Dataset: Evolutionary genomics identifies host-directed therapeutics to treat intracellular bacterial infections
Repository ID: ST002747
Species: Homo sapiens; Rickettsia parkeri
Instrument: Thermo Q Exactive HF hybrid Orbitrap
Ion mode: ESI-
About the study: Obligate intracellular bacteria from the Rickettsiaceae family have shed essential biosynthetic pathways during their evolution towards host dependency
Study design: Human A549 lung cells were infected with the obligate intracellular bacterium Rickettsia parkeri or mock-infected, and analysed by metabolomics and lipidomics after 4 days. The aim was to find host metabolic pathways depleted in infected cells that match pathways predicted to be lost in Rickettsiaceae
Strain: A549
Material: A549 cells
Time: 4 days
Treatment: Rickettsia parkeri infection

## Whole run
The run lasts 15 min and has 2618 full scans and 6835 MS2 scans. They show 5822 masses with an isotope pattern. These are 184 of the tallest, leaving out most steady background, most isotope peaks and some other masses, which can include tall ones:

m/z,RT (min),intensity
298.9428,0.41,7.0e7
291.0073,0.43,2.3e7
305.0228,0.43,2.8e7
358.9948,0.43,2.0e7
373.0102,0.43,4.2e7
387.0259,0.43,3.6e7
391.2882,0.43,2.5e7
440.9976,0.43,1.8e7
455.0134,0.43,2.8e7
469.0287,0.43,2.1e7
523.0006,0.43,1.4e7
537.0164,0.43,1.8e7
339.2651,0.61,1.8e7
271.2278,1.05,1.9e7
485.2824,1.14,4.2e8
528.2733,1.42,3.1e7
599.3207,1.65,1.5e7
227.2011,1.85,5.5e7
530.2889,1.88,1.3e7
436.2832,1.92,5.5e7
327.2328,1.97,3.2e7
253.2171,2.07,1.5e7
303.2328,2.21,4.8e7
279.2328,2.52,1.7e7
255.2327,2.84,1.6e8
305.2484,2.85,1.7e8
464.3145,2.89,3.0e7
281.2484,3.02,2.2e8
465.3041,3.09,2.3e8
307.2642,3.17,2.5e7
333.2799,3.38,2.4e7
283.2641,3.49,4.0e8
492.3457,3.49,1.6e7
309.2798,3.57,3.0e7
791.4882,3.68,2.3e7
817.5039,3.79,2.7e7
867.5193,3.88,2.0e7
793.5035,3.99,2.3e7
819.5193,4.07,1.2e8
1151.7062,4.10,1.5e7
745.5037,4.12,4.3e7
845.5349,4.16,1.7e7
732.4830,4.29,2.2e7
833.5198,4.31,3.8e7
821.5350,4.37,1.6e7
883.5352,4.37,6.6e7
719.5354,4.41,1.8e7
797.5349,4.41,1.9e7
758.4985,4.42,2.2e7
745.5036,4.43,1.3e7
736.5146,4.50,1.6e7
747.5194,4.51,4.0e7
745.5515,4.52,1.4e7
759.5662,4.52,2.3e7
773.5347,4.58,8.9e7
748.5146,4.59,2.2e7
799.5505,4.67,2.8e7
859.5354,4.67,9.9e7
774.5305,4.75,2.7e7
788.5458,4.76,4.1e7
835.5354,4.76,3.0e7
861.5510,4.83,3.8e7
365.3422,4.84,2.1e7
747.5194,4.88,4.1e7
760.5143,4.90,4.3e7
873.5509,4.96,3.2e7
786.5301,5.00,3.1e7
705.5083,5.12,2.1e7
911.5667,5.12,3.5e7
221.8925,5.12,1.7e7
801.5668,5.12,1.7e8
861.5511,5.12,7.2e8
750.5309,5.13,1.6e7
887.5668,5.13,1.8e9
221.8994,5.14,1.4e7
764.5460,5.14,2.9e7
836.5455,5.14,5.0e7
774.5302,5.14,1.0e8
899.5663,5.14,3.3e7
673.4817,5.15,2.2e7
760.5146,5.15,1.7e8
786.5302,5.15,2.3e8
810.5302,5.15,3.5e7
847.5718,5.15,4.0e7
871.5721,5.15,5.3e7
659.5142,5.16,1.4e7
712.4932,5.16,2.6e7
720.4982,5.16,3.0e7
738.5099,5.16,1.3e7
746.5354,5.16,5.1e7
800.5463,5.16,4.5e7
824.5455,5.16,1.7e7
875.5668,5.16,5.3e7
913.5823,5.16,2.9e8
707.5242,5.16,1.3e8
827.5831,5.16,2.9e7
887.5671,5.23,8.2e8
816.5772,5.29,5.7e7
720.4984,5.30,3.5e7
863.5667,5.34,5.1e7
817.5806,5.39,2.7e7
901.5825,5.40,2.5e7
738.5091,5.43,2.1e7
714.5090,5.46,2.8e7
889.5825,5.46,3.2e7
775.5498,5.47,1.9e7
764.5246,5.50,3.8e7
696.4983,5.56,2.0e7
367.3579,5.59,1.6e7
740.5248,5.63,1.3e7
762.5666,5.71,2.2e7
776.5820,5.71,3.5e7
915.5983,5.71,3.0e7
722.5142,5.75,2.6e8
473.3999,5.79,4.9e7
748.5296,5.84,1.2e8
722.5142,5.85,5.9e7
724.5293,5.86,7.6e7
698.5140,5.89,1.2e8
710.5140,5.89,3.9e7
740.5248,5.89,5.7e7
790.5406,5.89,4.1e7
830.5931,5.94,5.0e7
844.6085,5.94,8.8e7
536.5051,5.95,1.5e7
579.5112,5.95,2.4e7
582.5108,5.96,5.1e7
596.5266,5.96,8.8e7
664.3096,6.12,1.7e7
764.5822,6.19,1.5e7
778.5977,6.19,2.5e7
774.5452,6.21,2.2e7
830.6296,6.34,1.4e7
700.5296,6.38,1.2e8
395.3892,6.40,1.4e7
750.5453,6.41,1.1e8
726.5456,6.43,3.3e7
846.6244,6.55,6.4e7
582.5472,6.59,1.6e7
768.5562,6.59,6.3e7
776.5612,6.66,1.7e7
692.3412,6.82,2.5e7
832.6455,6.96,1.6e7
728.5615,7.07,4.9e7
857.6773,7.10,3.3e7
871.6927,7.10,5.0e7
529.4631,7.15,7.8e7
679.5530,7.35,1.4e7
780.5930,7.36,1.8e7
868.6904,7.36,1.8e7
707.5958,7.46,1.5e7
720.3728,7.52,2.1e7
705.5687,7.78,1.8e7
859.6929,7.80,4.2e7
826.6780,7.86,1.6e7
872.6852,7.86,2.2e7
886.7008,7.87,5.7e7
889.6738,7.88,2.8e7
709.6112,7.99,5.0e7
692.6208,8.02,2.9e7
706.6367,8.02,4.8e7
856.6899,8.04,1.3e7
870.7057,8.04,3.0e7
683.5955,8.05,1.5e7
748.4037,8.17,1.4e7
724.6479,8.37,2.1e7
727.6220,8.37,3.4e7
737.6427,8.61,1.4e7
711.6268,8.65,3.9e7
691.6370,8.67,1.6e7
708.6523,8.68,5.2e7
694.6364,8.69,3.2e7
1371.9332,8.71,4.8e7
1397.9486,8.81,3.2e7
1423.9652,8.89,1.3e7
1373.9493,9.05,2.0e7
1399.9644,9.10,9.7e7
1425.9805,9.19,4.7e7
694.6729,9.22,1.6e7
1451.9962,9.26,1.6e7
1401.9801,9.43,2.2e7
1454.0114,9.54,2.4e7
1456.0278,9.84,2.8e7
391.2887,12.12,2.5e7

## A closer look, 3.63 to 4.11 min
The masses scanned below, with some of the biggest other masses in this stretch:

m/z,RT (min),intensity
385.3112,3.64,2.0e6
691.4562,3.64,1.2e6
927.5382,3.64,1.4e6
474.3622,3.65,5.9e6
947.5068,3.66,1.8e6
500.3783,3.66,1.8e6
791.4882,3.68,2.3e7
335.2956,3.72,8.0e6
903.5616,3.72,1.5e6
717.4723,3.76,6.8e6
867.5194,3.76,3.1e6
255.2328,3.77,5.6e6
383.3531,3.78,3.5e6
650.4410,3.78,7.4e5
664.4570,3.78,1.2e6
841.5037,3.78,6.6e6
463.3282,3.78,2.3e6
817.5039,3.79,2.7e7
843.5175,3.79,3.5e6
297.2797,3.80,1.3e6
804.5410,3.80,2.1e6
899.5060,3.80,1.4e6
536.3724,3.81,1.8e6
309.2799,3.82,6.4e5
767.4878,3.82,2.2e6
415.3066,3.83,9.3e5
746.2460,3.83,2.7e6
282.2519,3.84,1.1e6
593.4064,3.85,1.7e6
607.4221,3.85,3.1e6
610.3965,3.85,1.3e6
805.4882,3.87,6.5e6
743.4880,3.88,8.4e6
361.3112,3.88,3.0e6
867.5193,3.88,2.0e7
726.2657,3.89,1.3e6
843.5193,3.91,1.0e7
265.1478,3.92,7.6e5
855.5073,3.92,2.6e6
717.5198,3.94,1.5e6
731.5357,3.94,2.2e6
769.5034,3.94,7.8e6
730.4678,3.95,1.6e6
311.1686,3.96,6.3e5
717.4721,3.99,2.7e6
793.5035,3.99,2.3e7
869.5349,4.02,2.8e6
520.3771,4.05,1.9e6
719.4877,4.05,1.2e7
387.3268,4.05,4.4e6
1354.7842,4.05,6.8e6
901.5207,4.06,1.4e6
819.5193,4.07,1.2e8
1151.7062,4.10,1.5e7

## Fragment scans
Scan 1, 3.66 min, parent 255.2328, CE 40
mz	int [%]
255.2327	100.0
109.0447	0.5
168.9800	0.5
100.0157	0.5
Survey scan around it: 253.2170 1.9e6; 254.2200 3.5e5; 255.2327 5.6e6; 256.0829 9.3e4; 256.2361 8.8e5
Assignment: Tentative composition C16H31O2-. A better scan would help confirm this.

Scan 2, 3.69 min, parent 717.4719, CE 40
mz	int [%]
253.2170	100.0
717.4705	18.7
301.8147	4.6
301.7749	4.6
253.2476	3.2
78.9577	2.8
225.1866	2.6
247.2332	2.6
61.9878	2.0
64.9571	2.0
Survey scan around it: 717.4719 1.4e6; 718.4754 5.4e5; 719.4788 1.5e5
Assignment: C38H70O10P-; most likely C38H71O10P as [M-H]-. No structure assigned. Class: Glycerophospholipids. A better scan would help confirm this.

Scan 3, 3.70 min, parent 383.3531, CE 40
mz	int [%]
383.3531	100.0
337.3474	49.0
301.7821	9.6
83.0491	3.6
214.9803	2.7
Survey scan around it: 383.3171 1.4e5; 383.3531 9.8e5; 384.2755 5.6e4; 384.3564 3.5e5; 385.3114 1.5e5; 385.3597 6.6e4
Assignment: Precursor loses CH2O2 to 337.3474. The ion is C24H47O3-. Class: Fatty Acyls. A better scan would help confirm this.

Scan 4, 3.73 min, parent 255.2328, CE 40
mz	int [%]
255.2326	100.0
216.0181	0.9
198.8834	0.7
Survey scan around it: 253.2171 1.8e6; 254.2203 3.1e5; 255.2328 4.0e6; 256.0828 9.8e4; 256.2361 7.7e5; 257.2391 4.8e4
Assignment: Tentative composition C16H31O2-. A better scan would help confirm this.

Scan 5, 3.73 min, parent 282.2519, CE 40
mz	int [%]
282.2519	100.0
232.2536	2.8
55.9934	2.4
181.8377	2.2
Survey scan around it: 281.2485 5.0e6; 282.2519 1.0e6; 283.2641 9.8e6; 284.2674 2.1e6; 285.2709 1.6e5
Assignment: Tentative composition C18H33O2-. What was isolated is the M+1 isotope of that ion.

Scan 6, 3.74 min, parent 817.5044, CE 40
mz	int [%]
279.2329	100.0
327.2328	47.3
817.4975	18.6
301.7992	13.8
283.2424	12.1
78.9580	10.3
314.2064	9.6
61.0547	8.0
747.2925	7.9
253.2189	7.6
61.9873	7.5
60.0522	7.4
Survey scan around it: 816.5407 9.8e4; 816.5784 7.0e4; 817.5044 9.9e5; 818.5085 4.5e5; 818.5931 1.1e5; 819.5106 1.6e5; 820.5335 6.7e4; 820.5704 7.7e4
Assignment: Tentative composition C46H74O10P-.

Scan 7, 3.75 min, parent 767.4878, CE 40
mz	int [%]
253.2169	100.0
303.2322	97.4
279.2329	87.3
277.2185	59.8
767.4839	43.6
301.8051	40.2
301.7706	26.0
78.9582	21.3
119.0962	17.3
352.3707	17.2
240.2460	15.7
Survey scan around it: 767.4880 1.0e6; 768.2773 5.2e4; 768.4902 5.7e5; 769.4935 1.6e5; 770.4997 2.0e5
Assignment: Fragments: 303.2322 C20H31O2-, 279.2329 C18H31O2-, 253.2169 C16H29O2-, 78.9582 O3P-. C42H72O10P-; most likely C42H73O10P as [M-H]-. No structure assigned. Class: Glycerophospholipids.

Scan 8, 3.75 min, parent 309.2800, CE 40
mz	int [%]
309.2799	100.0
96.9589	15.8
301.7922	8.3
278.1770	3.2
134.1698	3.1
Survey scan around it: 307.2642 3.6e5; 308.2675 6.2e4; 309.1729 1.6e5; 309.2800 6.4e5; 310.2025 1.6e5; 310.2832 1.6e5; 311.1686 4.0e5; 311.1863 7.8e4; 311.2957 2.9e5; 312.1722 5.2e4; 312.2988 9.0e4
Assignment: Tentative composition C20H37O2-.

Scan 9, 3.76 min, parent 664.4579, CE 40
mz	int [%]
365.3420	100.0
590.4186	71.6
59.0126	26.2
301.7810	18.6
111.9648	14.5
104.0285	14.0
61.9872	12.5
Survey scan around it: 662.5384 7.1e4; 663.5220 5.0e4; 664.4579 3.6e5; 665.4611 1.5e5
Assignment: Tentative composition C34H67NO9P-. Class: Glycerophospholipids. A better scan would help confirm this.

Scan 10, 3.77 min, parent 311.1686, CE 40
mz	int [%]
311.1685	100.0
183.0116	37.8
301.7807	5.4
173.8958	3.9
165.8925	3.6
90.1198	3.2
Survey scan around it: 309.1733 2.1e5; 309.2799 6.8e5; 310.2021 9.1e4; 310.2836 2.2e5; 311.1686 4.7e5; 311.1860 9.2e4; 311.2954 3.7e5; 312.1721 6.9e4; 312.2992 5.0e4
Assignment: C17H27O3S-; most likely C17H28O3S as [M-H]-. No structure assigned. Class: Benzene and substituted derivatives. A better scan would help confirm this.
Structure candidates for C17H28O3S [M-H]-, most likely first: 4-undecan-3-ylbenzenesulfonic acid, CCCCCCCCC(CC)c1ccc(S(=O)(=O)O)cc1, p=0.12; 4-undecan-6-ylbenzenesulfonic acid, CCCCCC(CCCCC)c1ccc(S(=O)(=O)O)cc1, p=0.10; C11-LAS, CCCCCCC(CCCC)c1ccc(S(=O)(=O)O)cc1, p=0.06; 4-undecan-2-ylbenzenesulfonic acid, CCCCCCCCCC(C)c1ccc(S(=O)(=O)O)cc1, p=0.06; none of these, p=0.66

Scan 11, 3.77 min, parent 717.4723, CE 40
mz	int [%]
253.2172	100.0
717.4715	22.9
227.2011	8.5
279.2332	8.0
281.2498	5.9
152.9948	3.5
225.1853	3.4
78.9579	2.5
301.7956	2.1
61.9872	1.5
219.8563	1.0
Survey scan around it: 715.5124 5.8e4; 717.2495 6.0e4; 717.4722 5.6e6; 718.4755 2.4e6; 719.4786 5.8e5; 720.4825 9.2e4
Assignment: Fragments: 253.2172 C16H29O2-, 227.2011 C14H27O2-. phosphatidylglycerol (or its isomer BMP); PG 16:1_16:1; C38H71O10P; [M-H]-.

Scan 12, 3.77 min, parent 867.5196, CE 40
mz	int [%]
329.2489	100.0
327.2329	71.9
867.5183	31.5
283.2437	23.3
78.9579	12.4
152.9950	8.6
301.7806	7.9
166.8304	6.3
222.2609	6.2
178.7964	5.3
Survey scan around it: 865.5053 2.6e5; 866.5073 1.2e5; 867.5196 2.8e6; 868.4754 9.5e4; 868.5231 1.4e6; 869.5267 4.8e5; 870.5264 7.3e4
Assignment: Assigned ions: 329.2489 C22H33O2-, 327.2329 C22H31O2-. The fragments point to phosphatidylglycerol (or its isomer BMP): PG 22:5_22:6, C50H77O10P, [M-H]-.

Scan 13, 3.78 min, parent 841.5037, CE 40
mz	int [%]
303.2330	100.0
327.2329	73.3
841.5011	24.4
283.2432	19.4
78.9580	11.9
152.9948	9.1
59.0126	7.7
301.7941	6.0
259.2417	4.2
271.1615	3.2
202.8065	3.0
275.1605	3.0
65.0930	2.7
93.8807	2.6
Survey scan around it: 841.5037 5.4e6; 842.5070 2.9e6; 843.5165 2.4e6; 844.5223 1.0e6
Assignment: Assigned ions: 327.2329 C22H31O2-, 303.2330 C20H31O2-, 283.2432 C21H31-, 78.9580 O3P-. phosphatidylglycerol (or its isomer BMP); PG 20:4_22:6; C48H75O10P; [M-H]-.

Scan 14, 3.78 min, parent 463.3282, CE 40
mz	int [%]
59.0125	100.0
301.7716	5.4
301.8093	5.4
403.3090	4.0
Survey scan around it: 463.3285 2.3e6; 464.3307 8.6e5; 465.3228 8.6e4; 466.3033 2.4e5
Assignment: Tentative composition C24H47O8-. A better scan would help confirm this.

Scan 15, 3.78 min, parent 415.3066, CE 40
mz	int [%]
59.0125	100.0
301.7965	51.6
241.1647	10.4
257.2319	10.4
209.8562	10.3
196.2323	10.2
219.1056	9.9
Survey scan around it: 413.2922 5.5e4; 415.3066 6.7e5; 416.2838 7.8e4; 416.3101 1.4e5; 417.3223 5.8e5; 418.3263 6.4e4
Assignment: Tentative composition C23H43O6-. A better scan would help confirm this.

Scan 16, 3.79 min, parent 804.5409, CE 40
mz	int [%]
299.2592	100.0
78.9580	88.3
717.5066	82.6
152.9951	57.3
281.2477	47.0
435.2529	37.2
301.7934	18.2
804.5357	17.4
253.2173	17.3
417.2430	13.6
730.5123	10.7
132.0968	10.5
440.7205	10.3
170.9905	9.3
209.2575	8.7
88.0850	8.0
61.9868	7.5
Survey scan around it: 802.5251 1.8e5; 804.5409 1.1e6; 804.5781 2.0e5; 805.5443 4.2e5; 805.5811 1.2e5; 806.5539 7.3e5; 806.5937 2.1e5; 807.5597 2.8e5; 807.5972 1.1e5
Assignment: Assigned ions: 717.5066 C39H74O9P-, 299.2592 C18H35O3-, 78.9580 O3P-. [M-H]- of PS 36:1;O, C42H80NO11P.

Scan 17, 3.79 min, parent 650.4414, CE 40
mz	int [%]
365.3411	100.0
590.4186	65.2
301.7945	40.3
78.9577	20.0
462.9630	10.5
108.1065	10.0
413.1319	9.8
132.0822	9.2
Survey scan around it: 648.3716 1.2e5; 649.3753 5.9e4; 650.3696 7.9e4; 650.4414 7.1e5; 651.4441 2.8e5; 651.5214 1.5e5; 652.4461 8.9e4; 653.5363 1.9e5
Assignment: Fragment formulas: 590.4186 C31H61NO7P-, 365.3411 C24H45O2-. LPC 24:1, C32H64NO7P, [M+HCOO]-; lysophosphatidylcholine by its class-specific fragments. Double-bond position and branching are not determined.

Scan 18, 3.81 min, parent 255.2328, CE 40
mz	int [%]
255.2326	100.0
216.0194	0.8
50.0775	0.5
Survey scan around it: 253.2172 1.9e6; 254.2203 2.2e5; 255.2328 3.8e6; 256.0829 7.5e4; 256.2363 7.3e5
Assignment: Tentative composition C16H31O2-. A better scan would help confirm this.

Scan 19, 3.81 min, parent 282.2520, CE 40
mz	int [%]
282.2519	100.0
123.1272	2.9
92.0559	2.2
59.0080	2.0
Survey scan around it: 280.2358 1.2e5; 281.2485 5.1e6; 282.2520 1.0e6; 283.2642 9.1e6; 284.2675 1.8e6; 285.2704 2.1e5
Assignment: Tentative composition C18H33O2-. What was isolated is the M+1 isotope of that ion.

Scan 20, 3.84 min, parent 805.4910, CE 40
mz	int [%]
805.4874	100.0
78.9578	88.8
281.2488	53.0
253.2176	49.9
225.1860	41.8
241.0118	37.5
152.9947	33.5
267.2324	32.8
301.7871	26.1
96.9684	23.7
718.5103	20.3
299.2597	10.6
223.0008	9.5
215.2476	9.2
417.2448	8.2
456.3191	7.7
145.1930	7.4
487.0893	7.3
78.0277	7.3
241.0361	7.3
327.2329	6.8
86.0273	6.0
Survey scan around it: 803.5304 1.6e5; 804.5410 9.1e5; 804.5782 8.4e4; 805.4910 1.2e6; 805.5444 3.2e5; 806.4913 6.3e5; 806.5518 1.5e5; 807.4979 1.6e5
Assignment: Peaks explained: 281.2488 C18H33O2-, 253.2176 C16H29O2-. PI 32:2, C41H75O13P, [M-H]-; phosphatidylinositol by its class-specific fragments. Sum composition; the individual chains are not resolved.

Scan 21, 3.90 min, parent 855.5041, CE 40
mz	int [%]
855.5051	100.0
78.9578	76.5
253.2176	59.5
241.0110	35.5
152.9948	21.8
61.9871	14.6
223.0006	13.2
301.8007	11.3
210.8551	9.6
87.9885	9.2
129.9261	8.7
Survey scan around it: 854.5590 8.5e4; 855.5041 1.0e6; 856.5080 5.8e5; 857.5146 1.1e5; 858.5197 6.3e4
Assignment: Fragments: 253.2176 C16H29O2-, 241.0110 C6H10O8P-, 223.0006 C6H8O7P-, 152.9948 C3H6O5P-. The ion is C45H76O13P-. Class: Glycerophospholipids.

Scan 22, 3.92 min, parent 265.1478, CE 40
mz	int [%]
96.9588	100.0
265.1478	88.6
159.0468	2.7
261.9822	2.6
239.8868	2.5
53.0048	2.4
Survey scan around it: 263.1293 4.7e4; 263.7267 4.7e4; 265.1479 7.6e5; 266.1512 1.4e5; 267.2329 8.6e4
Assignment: The ion is C12H25O4S-. A better scan would help confirm this.

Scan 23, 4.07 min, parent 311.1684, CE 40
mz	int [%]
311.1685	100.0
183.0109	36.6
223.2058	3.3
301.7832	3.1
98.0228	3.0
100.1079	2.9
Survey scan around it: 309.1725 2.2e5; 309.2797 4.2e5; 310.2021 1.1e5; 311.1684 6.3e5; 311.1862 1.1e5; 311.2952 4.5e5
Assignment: C17H27O3S-; most likely C17H28O3S as [M-H]-. No structure assigned. Class: Benzene and substituted derivatives. A better scan would help confirm this.
Structure candidates for C17H28O3S [M-H]-, most likely first: 4-undecan-3-ylbenzenesulfonic acid, CCCCCCCCC(CC)c1ccc(S(=O)(=O)O)cc1, p=0.12; 4-undecan-6-ylbenzenesulfonic acid, CCCCCC(CCCCC)c1ccc(S(=O)(=O)O)cc1, p=0.10; C11-LAS, CCCCCCC(CCCC)c1ccc(S(=O)(=O)O)cc1, p=0.06; 4-undecan-2-ylbenzenesulfonic acid, CCCCCCCCCC(C)c1ccc(S(=O)(=O)O)cc1, p=0.06; none of these, p=0.66

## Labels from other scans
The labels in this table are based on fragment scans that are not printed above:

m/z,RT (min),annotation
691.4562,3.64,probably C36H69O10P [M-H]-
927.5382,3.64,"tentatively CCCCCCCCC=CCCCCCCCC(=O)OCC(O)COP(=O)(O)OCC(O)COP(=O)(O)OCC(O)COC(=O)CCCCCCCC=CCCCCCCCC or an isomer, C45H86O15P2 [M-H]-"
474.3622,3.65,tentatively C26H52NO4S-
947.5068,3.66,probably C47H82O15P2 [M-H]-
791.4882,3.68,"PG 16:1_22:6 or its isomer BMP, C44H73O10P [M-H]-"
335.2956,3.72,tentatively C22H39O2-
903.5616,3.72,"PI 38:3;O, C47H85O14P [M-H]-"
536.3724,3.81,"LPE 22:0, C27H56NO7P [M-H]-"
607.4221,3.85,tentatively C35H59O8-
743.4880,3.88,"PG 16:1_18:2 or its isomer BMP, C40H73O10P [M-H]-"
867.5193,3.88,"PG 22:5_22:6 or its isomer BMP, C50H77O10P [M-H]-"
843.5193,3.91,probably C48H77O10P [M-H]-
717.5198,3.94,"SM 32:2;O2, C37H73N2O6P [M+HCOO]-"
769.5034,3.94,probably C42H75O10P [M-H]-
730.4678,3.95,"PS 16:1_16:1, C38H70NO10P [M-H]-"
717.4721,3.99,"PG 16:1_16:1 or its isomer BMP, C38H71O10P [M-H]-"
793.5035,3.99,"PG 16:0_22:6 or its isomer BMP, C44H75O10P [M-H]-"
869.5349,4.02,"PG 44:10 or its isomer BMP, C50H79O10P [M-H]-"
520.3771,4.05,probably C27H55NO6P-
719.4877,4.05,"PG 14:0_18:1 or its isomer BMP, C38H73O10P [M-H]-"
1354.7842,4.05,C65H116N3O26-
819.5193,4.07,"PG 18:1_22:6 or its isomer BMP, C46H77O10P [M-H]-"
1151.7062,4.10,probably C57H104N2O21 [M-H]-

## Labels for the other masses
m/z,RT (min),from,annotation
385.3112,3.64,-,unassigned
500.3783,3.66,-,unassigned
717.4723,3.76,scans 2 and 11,"PG 16:1_16:1 or its isomer BMP, C38H71O10P [M-H]-"
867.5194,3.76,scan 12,"PG 22:5_22:6 or its isomer BMP, C50H77O10P [M-H]-"
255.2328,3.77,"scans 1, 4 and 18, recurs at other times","tentatively C16H31O2- (perhaps background, or a peak's tail)"
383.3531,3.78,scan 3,probably C24H47O3-
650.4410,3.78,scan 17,"LPC 24:1, C32H64NO7P [M+HCOO]-"
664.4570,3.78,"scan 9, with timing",probably [M+CH3COO]- of the molecule that gives 650.4410 (LPC 24:1)
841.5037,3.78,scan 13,"PG 20:4_22:6 or its isomer BMP, C48H75O10P [M-H]-"
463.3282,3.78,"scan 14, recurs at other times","tentatively C24H47O8- (perhaps background, or a peak's tail)"
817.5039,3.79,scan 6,tentatively C46H74O10P-
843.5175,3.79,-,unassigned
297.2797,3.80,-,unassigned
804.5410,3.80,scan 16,"PS 36:1;O, C42H80NO11P [M-H]-"
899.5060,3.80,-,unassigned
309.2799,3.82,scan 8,tentatively C20H37O2-
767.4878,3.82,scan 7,probably C42H73O10P [M-H]-
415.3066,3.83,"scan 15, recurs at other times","tentatively C23H43O6- (perhaps background, or a peak's tail)"
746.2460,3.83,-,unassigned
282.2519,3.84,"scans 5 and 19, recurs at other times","perhaps an isotope peak of C18H33O2- (perhaps background, or a peak's tail)"
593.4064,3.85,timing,probably [M+HCOO]- of the molecule that gives 607.4221 (tentatively C33H56O6)
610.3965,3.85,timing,probably [M+NO3]- of the molecule that gives 607.4221 (tentatively C33H56O6)
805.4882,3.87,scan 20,"PI 32:2, C41H75O13P [M-H]-"
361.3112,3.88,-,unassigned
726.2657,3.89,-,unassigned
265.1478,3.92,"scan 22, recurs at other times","probably C12H25O4S- (perhaps background, or a peak's tail)"
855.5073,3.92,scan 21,C45H76O13P-
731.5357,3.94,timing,probably [M+CH3COO]- of the molecule that gives 717.5198 (SM 32:2;O2)
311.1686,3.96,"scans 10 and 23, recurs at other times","probably C17H28O3S [M-H]- (perhaps background, or a peak's tail)"
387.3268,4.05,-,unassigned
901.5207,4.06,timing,probably [M-H+CH3COONa]- of the molecule that gives 819.5193 (PG 18:1_22:6 or its isomer BMP)

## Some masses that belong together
- At 3.78 min, 2 masses probably come from one molecule, LPC 24:1 (C32H64NO7P): 650.4410 [M+HCOO]- and 664.4570 [M+CH3COO]-.
- At 3.85 min, 3 masses probably come from one molecule, C33H56O6: 607.4221 [M+CH3COO]-, 593.4064 [M+HCOO]- and 610.3965 [M+NO3]-.
- At 3.94 min, 2 masses probably come from one molecule, SM 32:2;O2 (C37H73N2O6P): 717.5198 [M+HCOO]- and 731.5357 [M+CH3COO]-.
- At 4.07 min, 2 masses probably come from one molecule, PG 18:1_22:6 or its isomer BMP (C46H77O10P): 819.5193 [M-H]- and 901.5207 [M-H+CH3COONa]-.